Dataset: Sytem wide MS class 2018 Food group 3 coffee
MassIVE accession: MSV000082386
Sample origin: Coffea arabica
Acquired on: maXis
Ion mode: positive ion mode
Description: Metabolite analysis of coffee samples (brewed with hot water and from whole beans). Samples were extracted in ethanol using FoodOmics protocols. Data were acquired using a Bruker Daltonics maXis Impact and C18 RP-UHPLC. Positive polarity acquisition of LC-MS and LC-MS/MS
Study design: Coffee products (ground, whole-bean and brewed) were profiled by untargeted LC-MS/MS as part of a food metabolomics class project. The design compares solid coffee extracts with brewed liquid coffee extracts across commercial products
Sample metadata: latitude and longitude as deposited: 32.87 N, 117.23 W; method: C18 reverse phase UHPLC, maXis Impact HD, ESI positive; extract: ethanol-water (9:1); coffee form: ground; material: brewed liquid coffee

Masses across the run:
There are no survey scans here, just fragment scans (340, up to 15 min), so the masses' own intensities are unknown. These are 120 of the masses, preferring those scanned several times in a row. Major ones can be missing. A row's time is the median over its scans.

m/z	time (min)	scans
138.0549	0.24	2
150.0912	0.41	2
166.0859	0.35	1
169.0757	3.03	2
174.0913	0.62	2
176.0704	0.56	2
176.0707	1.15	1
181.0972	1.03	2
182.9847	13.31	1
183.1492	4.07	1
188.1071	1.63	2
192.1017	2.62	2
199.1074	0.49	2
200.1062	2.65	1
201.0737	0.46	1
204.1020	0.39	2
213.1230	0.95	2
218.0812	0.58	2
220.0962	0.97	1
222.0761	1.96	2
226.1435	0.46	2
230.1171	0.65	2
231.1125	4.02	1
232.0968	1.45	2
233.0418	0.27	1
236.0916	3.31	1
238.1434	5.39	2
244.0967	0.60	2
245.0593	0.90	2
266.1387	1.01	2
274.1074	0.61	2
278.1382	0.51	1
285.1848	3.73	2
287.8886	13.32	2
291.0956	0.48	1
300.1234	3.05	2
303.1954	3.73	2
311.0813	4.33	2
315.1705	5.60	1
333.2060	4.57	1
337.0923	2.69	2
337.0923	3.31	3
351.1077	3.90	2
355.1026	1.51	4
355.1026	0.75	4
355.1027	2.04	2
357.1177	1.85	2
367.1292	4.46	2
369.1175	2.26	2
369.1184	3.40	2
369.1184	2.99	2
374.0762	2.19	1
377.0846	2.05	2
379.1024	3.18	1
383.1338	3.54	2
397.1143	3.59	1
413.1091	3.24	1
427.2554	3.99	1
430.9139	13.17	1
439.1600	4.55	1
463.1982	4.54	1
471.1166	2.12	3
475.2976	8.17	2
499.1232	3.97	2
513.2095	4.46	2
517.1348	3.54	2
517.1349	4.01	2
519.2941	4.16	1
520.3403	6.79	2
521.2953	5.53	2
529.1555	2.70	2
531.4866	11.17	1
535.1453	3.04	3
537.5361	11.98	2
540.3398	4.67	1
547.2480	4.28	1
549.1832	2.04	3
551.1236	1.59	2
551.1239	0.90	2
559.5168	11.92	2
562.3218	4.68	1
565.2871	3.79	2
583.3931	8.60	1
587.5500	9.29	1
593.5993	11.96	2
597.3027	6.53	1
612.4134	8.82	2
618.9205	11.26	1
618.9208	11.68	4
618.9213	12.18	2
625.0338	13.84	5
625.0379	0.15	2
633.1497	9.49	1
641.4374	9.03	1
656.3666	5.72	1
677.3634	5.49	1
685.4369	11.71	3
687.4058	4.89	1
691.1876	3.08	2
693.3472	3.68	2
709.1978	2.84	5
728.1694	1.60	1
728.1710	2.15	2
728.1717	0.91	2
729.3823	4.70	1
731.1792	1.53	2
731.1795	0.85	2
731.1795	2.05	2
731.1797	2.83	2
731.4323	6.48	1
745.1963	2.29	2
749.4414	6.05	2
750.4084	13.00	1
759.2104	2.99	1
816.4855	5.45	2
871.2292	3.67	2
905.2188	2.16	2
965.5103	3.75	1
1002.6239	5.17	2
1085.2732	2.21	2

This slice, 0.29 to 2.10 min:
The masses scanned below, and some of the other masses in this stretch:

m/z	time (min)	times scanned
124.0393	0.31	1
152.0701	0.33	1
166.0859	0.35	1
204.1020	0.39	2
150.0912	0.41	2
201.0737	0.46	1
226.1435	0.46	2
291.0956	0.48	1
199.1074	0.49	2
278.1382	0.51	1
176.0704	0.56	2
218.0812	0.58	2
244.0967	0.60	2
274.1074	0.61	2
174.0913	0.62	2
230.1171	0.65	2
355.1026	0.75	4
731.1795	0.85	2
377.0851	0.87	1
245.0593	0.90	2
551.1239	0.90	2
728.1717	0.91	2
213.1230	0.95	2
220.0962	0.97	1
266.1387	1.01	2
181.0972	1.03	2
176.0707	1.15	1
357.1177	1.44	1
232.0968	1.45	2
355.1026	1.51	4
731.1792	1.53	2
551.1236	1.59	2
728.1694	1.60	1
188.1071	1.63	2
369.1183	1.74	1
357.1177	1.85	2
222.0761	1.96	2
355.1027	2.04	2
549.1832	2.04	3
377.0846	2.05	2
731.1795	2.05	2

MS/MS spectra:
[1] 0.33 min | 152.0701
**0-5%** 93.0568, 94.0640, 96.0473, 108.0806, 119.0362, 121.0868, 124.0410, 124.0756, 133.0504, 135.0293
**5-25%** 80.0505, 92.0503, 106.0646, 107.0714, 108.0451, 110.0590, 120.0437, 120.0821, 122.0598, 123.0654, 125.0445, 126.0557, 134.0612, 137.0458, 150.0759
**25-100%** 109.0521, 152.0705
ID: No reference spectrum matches. Ranked ion formulas (unconfirmed): C8H10NO2+, score 0.84. The first would be C8H9NO2 as [M+H]+. If C8H10NO2+: peaks explained: 126.0557 C6H8NO2+, 122.0598 C7H8NO+, 120.0437 C7H6NO+, 110.0590 C6H8NO+, 108.0451 C6H6NO+, 106.0646 C7H8N+, 92.0503 C6H6N+. Losses from the precursor: CH2O to 122.0598, CH2O2 to 106.0646.

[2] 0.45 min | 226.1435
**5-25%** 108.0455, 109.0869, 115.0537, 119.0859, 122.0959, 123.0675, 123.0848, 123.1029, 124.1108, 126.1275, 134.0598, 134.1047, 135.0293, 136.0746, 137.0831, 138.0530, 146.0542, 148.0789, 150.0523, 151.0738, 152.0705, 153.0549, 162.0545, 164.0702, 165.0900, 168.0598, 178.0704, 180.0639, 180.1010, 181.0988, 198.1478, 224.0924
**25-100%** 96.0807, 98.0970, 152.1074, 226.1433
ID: Ion formula C12H20NO3+; adduct and structure open. This scan alone may not settle the call. Estimated probability 0.95.
Peak formulas, by exact mass: 96.0807 C6H10N+ | 98.0970 C6H12N+ | 115.0537 C9H7+ | 119.0859 C9H11+ | 122.0959 C8H12N+ | 123.0675 C7H9NO+• | 126.1275 C8H16N+ | 136.0746 C8H10NO+ (C4H10O2 lost) | 137.0831 C8H11NO+• | 152.0705 C8H10NO2+ (C4H10O lost) | 152.1074 C9H14NO+ (C3H6O2 lost) | 153.0549 C8H9O3+ (C4H11N lost) | 164.0702 C9H10NO2+ | 165.0900 C10H13O2+ (C2H7NO lost) | 180.1010 C10H14NO2+ (C2H6O lost) | 198.1478 C11H20NO2+ (CO lost) | 226.1433 C12H20NO3+ (precursor)

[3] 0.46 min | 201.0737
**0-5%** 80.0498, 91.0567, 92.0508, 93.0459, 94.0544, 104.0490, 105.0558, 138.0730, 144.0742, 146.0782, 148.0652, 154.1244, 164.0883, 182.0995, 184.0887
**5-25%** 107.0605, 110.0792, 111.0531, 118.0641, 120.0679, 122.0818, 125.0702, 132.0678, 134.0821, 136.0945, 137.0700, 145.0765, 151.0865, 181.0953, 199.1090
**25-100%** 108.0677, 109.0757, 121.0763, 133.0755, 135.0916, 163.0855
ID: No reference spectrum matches. No formula scored well. Fragments with one fitting formula: 133.0755 C8H9N2+, 121.0763 C7H9N2+, 109.0757 C6H9N2+, 107.0605 C6H7N2+.

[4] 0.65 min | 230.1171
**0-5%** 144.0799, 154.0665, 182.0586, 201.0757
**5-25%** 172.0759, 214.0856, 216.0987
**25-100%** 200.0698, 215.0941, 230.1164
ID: Ion C14H16NO2+, likely [M+H]+ of C14H15NO2; structure open. Estimated probability 0.98.
Peak formulas, by exact mass: 172.0759 C11H10NO+ (C3H6O lost) | 200.0698 C12H10NO2+ (C2H6 lost) | 214.0856 C13H12NO2+ (CH4 lost) | 215.0941 C13H13NO2+• | 230.1164 C14H16NO2+ (precursor)

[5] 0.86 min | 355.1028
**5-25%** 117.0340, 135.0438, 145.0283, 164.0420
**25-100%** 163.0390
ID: [M+H]+ of Chlorogenic Acid (C16H18O9); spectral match. O=C(C=Cc1ccc(O)c(O)c1)OC1CC(O)(C(=O)O)CC(O)C1O The spectrum does not separate it from Cryptochlorogenic acid (O=C(C=Cc1ccc(O)c(O)c1)OC1C(O)CC(O)(C(=O)O)CC1O). Class: Organooxygen compounds.
Peak formulas, by exact mass: 117.0340 C8H5O+ | 135.0438 C8H7O2+ | 145.0283 C9H5O2+ | 163.0390 C9H7O3+

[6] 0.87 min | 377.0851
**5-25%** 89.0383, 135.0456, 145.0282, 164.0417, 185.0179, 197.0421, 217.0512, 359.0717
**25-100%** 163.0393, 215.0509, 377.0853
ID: C16H18O9, [M+Na]+: Chlorogenic Acid or an isomer (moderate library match). O=C(C=Cc1ccc(O)c(O)c1)OC1CC(O)(C(=O)O)CC(O)C1O Ambiguous: Cryptochlorogenic acid (O=C(C=Cc1ccc(O)c(O)c1)OC1C(O)CC(O)(C(=O)O)CC1O) fits too. Belongs to Organic oxygen compounds / Organooxygen compounds.
Peak formulas, by exact mass: 145.0282 C9H5O2+ | 163.0393 C9H7O3+ | 197.0421 C7H10NaO5+ | 377.0853 C16H18NaO9+ (precursor)

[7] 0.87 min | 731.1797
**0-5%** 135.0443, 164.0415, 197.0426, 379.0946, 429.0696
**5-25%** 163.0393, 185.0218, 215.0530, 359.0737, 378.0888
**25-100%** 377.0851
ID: Comes out with scan 6, and together they fit one molecule, C16H18O9, as [M+Na]+ there and [2M+Na]+ here. So this ion is probably C32H36NaO18+.
Peak formulas, by exact mass: 163.0393 C9H7O3+ | 185.0218 C9H6NaO3+ | 197.0426 C7H10NaO5+ | 215.0530 C7H12NaO6+ | 359.0737 C16H16NaO8+

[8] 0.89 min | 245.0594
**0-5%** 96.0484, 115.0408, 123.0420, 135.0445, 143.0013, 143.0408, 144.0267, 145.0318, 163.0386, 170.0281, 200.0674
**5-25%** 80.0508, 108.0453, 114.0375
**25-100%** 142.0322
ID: Ion C9H13N2O4S+, likely [M+H]+ of C9H12N2O4S; structure open. Estimated probability 0.99. Likely class: Carboxylic acids and derivatives.
Peak formulas, by exact mass: 114.0375 C5H8NS+ | 142.0322 C6H8NOS+
Candidates for C9H12N2O4S [M+H]+, with the chance of each: O=C(O)CNC(=O)C1CSC2CCC(=O)N21 (in silico): 0.10 | O=C(O)CNC(=O)C12CCC(=O)N1CCS2 (in silico): 0.05 | none of these: 0.85

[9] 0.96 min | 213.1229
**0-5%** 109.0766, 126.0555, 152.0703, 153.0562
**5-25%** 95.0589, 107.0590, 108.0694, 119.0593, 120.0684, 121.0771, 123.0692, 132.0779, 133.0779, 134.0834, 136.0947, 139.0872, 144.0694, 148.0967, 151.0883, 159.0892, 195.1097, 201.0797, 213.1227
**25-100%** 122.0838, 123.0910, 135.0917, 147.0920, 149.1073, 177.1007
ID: Ion C10H17N2O3+, likely [M+H]+ of C10H16N2O3; structure open. Estimated probability 0.98. Likely class: Diazines.
Peak formulas, by exact mass: 109.0766 C6H9N2+ | 122.0838 C7H10N2+• | 123.0910 C7H11N2+ (C3H6O3 lost) | 126.0555 C6H8NO2+ (C4H9NO lost) | 134.0834 C8H10N2+• | 135.0917 C8H11N2+ (C2H6O3 lost) | 139.0872 C7H11N2O+ (C3H6O2 lost) | 147.0920 C9H11N2+ | 149.1073 C9H13N2+ (CH2O2 + H2O lost) | 152.0703 C8H10NO2+ (C2H7NO lost) | 213.1227 C10H17N2O3+ (precursor)
Candidates for C10H16N2O3 [M+H]+, with the chance of each: 4-(5,6-dimethylpyrazin-2-yl)butane-1,2,3-triol, Cc1ncc(CC(O)C(O)CO)nc1C: 0.13 | Cc1cnc(C)c(CC(O)C(O)CO)n1 (in silico): 0.06 | Cc1cnc(CC(O)C(O)CO)c(C)n1 (in silico): 0.03 | none of these: 0.78

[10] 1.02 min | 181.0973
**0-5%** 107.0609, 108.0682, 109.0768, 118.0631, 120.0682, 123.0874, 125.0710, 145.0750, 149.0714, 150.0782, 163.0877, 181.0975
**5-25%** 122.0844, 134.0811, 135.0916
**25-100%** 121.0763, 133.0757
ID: Ion formula C9H13N2O2+; adduct and structure open. Estimated probability 1.00.
Peak formulas, by exact mass: 107.0609 C6H7N2+ (C3H6O2 lost) | 121.0763 C7H9N2+ (C2H4O2 lost) | 122.0844 C7H10N2+• | 133.0757 C8H9N2+ (CH4O2 lost) | 135.0916 C8H11N2+ (CH2O2 lost) | 181.0975 C9H13N2O2+ (precursor)

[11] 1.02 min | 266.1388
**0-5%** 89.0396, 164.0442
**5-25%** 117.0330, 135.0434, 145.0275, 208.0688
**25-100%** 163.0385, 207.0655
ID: Caffeoylcholine, C14H20NO4, [M]+, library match (level 2). SMILES C[N+](C)(C)CCOC(=O)C=Cc1ccc(O)c(O)c1.
Peak formulas, by exact mass: 117.0330 C8H5O+ | 135.0434 C8H7O2+ (*C=Cc1ccc(O)c(O)c1) | 145.0275 C9H5O2+ | 163.0385 C9H7O3+ caffeoyl acylium | 207.0655 C11H11O4+ (*CCOC(=O)C=Cc1ccc(O)c(O)c1)

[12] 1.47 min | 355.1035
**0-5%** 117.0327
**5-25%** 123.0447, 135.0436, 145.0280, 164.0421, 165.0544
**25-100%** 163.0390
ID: Chlorogenic Acid, C16H18O9, [M+H]+, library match (level 2). SMILES c1cc(C=CC(=O)OC2CC(O)(C(=O)O)CC(O)C2O)cc(O)c1O Could also be Cryptochlorogenic acid (O=C(C=Cc1ccc(O)c(O)c1)OC1C(O)CC(O)(C(=O)O)CC1O). (Organic oxygen compounds > Organooxygen compounds).
Peak formulas, by exact mass: 117.0327 C8H5O+ | 135.0436 C8H7O2+ | 145.0280 C9H5O2+ | 163.0390 C9H7O3+

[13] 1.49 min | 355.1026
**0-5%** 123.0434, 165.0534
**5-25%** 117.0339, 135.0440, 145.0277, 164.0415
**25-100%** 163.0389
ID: Putatively Chlorogenic Acid (C16H18O9, [M+H]+): O=C(C=Cc1ccc(O)c(O)c1)OC1CC(O)(C(=O)O)CC(O)C1O Could also be Cryptochlorogenic acid (O=C(C=Cc1ccc(O)c(O)c1)OC1C(O)CC(O)(C(=O)O)CC1O). Compound class: Organic oxygen compounds > Organooxygen compounds.
Peak formulas, by exact mass: 117.0339 C8H5O+ | 135.0440 C8H7O2+ | 145.0277 C9H5O2+ | 163.0389 C9H7O3+

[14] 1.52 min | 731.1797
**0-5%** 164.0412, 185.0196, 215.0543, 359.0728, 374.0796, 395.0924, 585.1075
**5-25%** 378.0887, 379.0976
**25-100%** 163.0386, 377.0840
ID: Comes out with scan 12, and together they fit one molecule, C16H18O9, as [M+H]+ there and [2M+Na]+ here. The ion is then C32H36NaO18+.
Peak formulas, by exact mass: 163.0386 C9H7O3+ | 215.0543 C9H11O6+ | 359.0728 C16H16NaO8+ | 377.0840 C16H18NaO9+ | 379.0976 C25H15O4+

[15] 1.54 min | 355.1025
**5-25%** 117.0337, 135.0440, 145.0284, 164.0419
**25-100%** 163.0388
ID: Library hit: Chlorogenic Acid; C16H18O9; [M+H]+; O=C(C=Cc1ccc(O)c(O)c1)OC1CC(O)(C(=O)O)CC(O)C1O. The spectrum does not separate it from Cryptochlorogenic acid (O=C(C=Cc1ccc(O)c(O)c1)OC1C(O)CC(O)(C(=O)O)CC1O). (Organic oxygen compounds / Organooxygen compounds).
Peak formulas, by exact mass: 117.0337 C8H5O+ | 135.0440 C8H7O2+ | 145.0284 C9H5O2+ | 163.0388 C9H7O3+

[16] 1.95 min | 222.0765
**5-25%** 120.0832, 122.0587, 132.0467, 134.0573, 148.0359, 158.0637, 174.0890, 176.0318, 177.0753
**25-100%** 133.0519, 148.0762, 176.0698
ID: Ion C11H12NO4+, likely [M+H]+ of C11H11NO4; structure open. Estimated probability 0.97.
Peak formulas, by exact mass: 133.0519 C8H7NO+• | 148.0762 C9H10NO+ (C2H2O3 lost) | 176.0698 C10H10NO2+ (CH2O2 lost)
Candidates for C11H11NO4 [M+H]+, with the chance of each: 1-(4-hydroxyphenyl)-5-oxopyrrolidine-2-carboxylic acid, O=C(O)C1CCC(=O)N1c1ccc(O)cc1: 0.31 | O=C(O)C1CCc2ccc(O)cc2NC1=O: 0.07 | O=C1CCC(C(=O)O)c2cc(O)ccc2N1: 0.04 | O=C1CCC(C(=O)O)Nc2ccc(O)cc21 (in silico): 0.03 | none of these: 0.55

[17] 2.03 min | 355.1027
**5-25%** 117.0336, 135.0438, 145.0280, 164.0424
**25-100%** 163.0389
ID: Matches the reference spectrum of Chlorogenic Acid. Formula C16H18O9, ion [M+H]+, structure O=C(C=Cc1ccc(O)c(O)c1)OC1CC(O)(C(=O)O)CC(O)C1O. Could also be Cryptochlorogenic acid (O=C(C=Cc1ccc(O)c(O)c1)OC1C(O)CC(O)(C(=O)O)CC1O). Class: Organic oxygen compounds > Organooxygen compounds.
Peak formulas, by exact mass: 117.0336 C8H5O+ | 135.0438 C8H7O2+ | 145.0280 C9H5O2+ | 163.0389 C9H7O3+

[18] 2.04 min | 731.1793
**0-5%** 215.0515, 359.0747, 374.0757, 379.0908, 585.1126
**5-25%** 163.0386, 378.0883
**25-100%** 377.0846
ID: Comes out with scan 17, and together they fit one molecule, C16H18O9, as [M+H]+ there and [2M+Na]+ here. That would make the ion C32H36NaO18+.
Peak formulas, by exact mass: 163.0386 C9H7O3+

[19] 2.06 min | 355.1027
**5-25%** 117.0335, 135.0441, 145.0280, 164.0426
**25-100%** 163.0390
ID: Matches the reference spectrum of Chlorogenic Acid. Formula C16H18O9, ion [M+H]+, structure O=C(C=Cc1ccc(O)c(O)c1)OC1CC(O)(C(=O)O)CC(O)C1O. The isomer Cryptochlorogenic acid (O=C(C=Cc1ccc(O)c(O)c1)OC1C(O)CC(O)(C(=O)O)CC1O) fits about as well. Compound class: Organic oxygen compounds > Organooxygen compounds.
Peak formulas, by exact mass: 117.0335 C8H5O+ | 135.0441 C8H7O2+ | 145.0280 C9H5O2+ | 163.0390 C9H7O3+

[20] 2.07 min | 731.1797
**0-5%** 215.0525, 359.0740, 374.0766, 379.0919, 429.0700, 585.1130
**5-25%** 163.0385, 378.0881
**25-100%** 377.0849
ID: Comes out with scan 17, and the two masses fit one molecule, C16H18O9, as [M+H]+ there and [2M+Na]+ here. That would make the ion C32H36NaO18+.
Peak formulas, by exact mass: 163.0385 C9H7O3+

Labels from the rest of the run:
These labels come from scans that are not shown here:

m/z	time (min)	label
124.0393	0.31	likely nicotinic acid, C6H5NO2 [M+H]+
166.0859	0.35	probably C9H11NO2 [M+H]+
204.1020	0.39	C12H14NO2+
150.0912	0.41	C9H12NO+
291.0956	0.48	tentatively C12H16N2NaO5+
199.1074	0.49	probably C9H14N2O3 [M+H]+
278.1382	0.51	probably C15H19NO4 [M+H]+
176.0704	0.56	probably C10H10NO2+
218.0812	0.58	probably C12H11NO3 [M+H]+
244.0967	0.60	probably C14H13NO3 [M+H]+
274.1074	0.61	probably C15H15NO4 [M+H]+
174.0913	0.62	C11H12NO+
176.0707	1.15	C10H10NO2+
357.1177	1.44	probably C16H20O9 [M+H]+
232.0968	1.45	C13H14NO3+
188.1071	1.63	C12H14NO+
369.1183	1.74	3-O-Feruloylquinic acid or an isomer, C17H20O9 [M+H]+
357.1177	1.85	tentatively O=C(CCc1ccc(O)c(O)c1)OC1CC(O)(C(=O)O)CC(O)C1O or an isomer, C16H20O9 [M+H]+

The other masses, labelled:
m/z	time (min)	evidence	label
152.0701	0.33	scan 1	unknown
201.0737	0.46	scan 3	unknown
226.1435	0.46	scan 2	probably C12H20NO3+
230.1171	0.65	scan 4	probably C14H15NO2 [M+H]+
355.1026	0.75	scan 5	putatively Chlorogenic Acid or an isomer, C16H18O9 [M+H]+
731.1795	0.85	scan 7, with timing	probably [2M+Na]+ of the molecule that gives 377.0851 (tentatively Chlorogenic Acid or an isomer)
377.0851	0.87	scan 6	tentatively Chlorogenic Acid or an isomer, C16H18O9 [M+Na]+
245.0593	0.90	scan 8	probably C9H12N2O4S [M+H]+
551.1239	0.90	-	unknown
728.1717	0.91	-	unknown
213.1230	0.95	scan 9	probably C10H16N2O3 [M+H]+
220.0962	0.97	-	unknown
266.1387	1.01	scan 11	putatively Caffeoylcholine, C14H20NO4 [M]+
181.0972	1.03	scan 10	C9H13N2O2+
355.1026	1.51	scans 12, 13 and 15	putatively Chlorogenic Acid or an isomer, C16H18O9 [M+H]+
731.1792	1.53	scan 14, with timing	probably [2M+Na]+ of the molecule that gives 355.1026 (putatively Chlorogenic Acid or an isomer)
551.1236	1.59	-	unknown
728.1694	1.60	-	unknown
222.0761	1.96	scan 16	probably C11H11NO4 [M+H]+
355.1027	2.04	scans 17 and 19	putatively Chlorogenic Acid or an isomer, C16H18O9 [M+H]+
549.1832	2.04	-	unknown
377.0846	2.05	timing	probably [M+Na]+ of the molecule that gives 355.1027 (putatively Chlorogenic Acid or an isomer)
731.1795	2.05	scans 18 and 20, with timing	probably [2M+Na]+ of the molecule that gives 355.1027 (putatively Chlorogenic Acid or an isomer)

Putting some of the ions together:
- At 0.87 min, 2 masses probably come from one molecule, tentatively Chlorogenic Acid or an isomer (C16H18O9): 377.0851 [M+Na]+ and 731.1795 [2M+Na]+.
- At 1.51 min, 2 masses probably come from one molecule, putatively Chlorogenic Acid or an isomer (C16H18O9): 355.1026 [M+H]+ and 731.1792 [2M+Na]+.
- At 2.04 min, 3 masses probably come from one molecule, putatively Chlorogenic Acid or an isomer (C16H18O9): 355.1027 [M+H]+, 377.0846 [M+Na]+ and 731.1795 [2M+Na]+.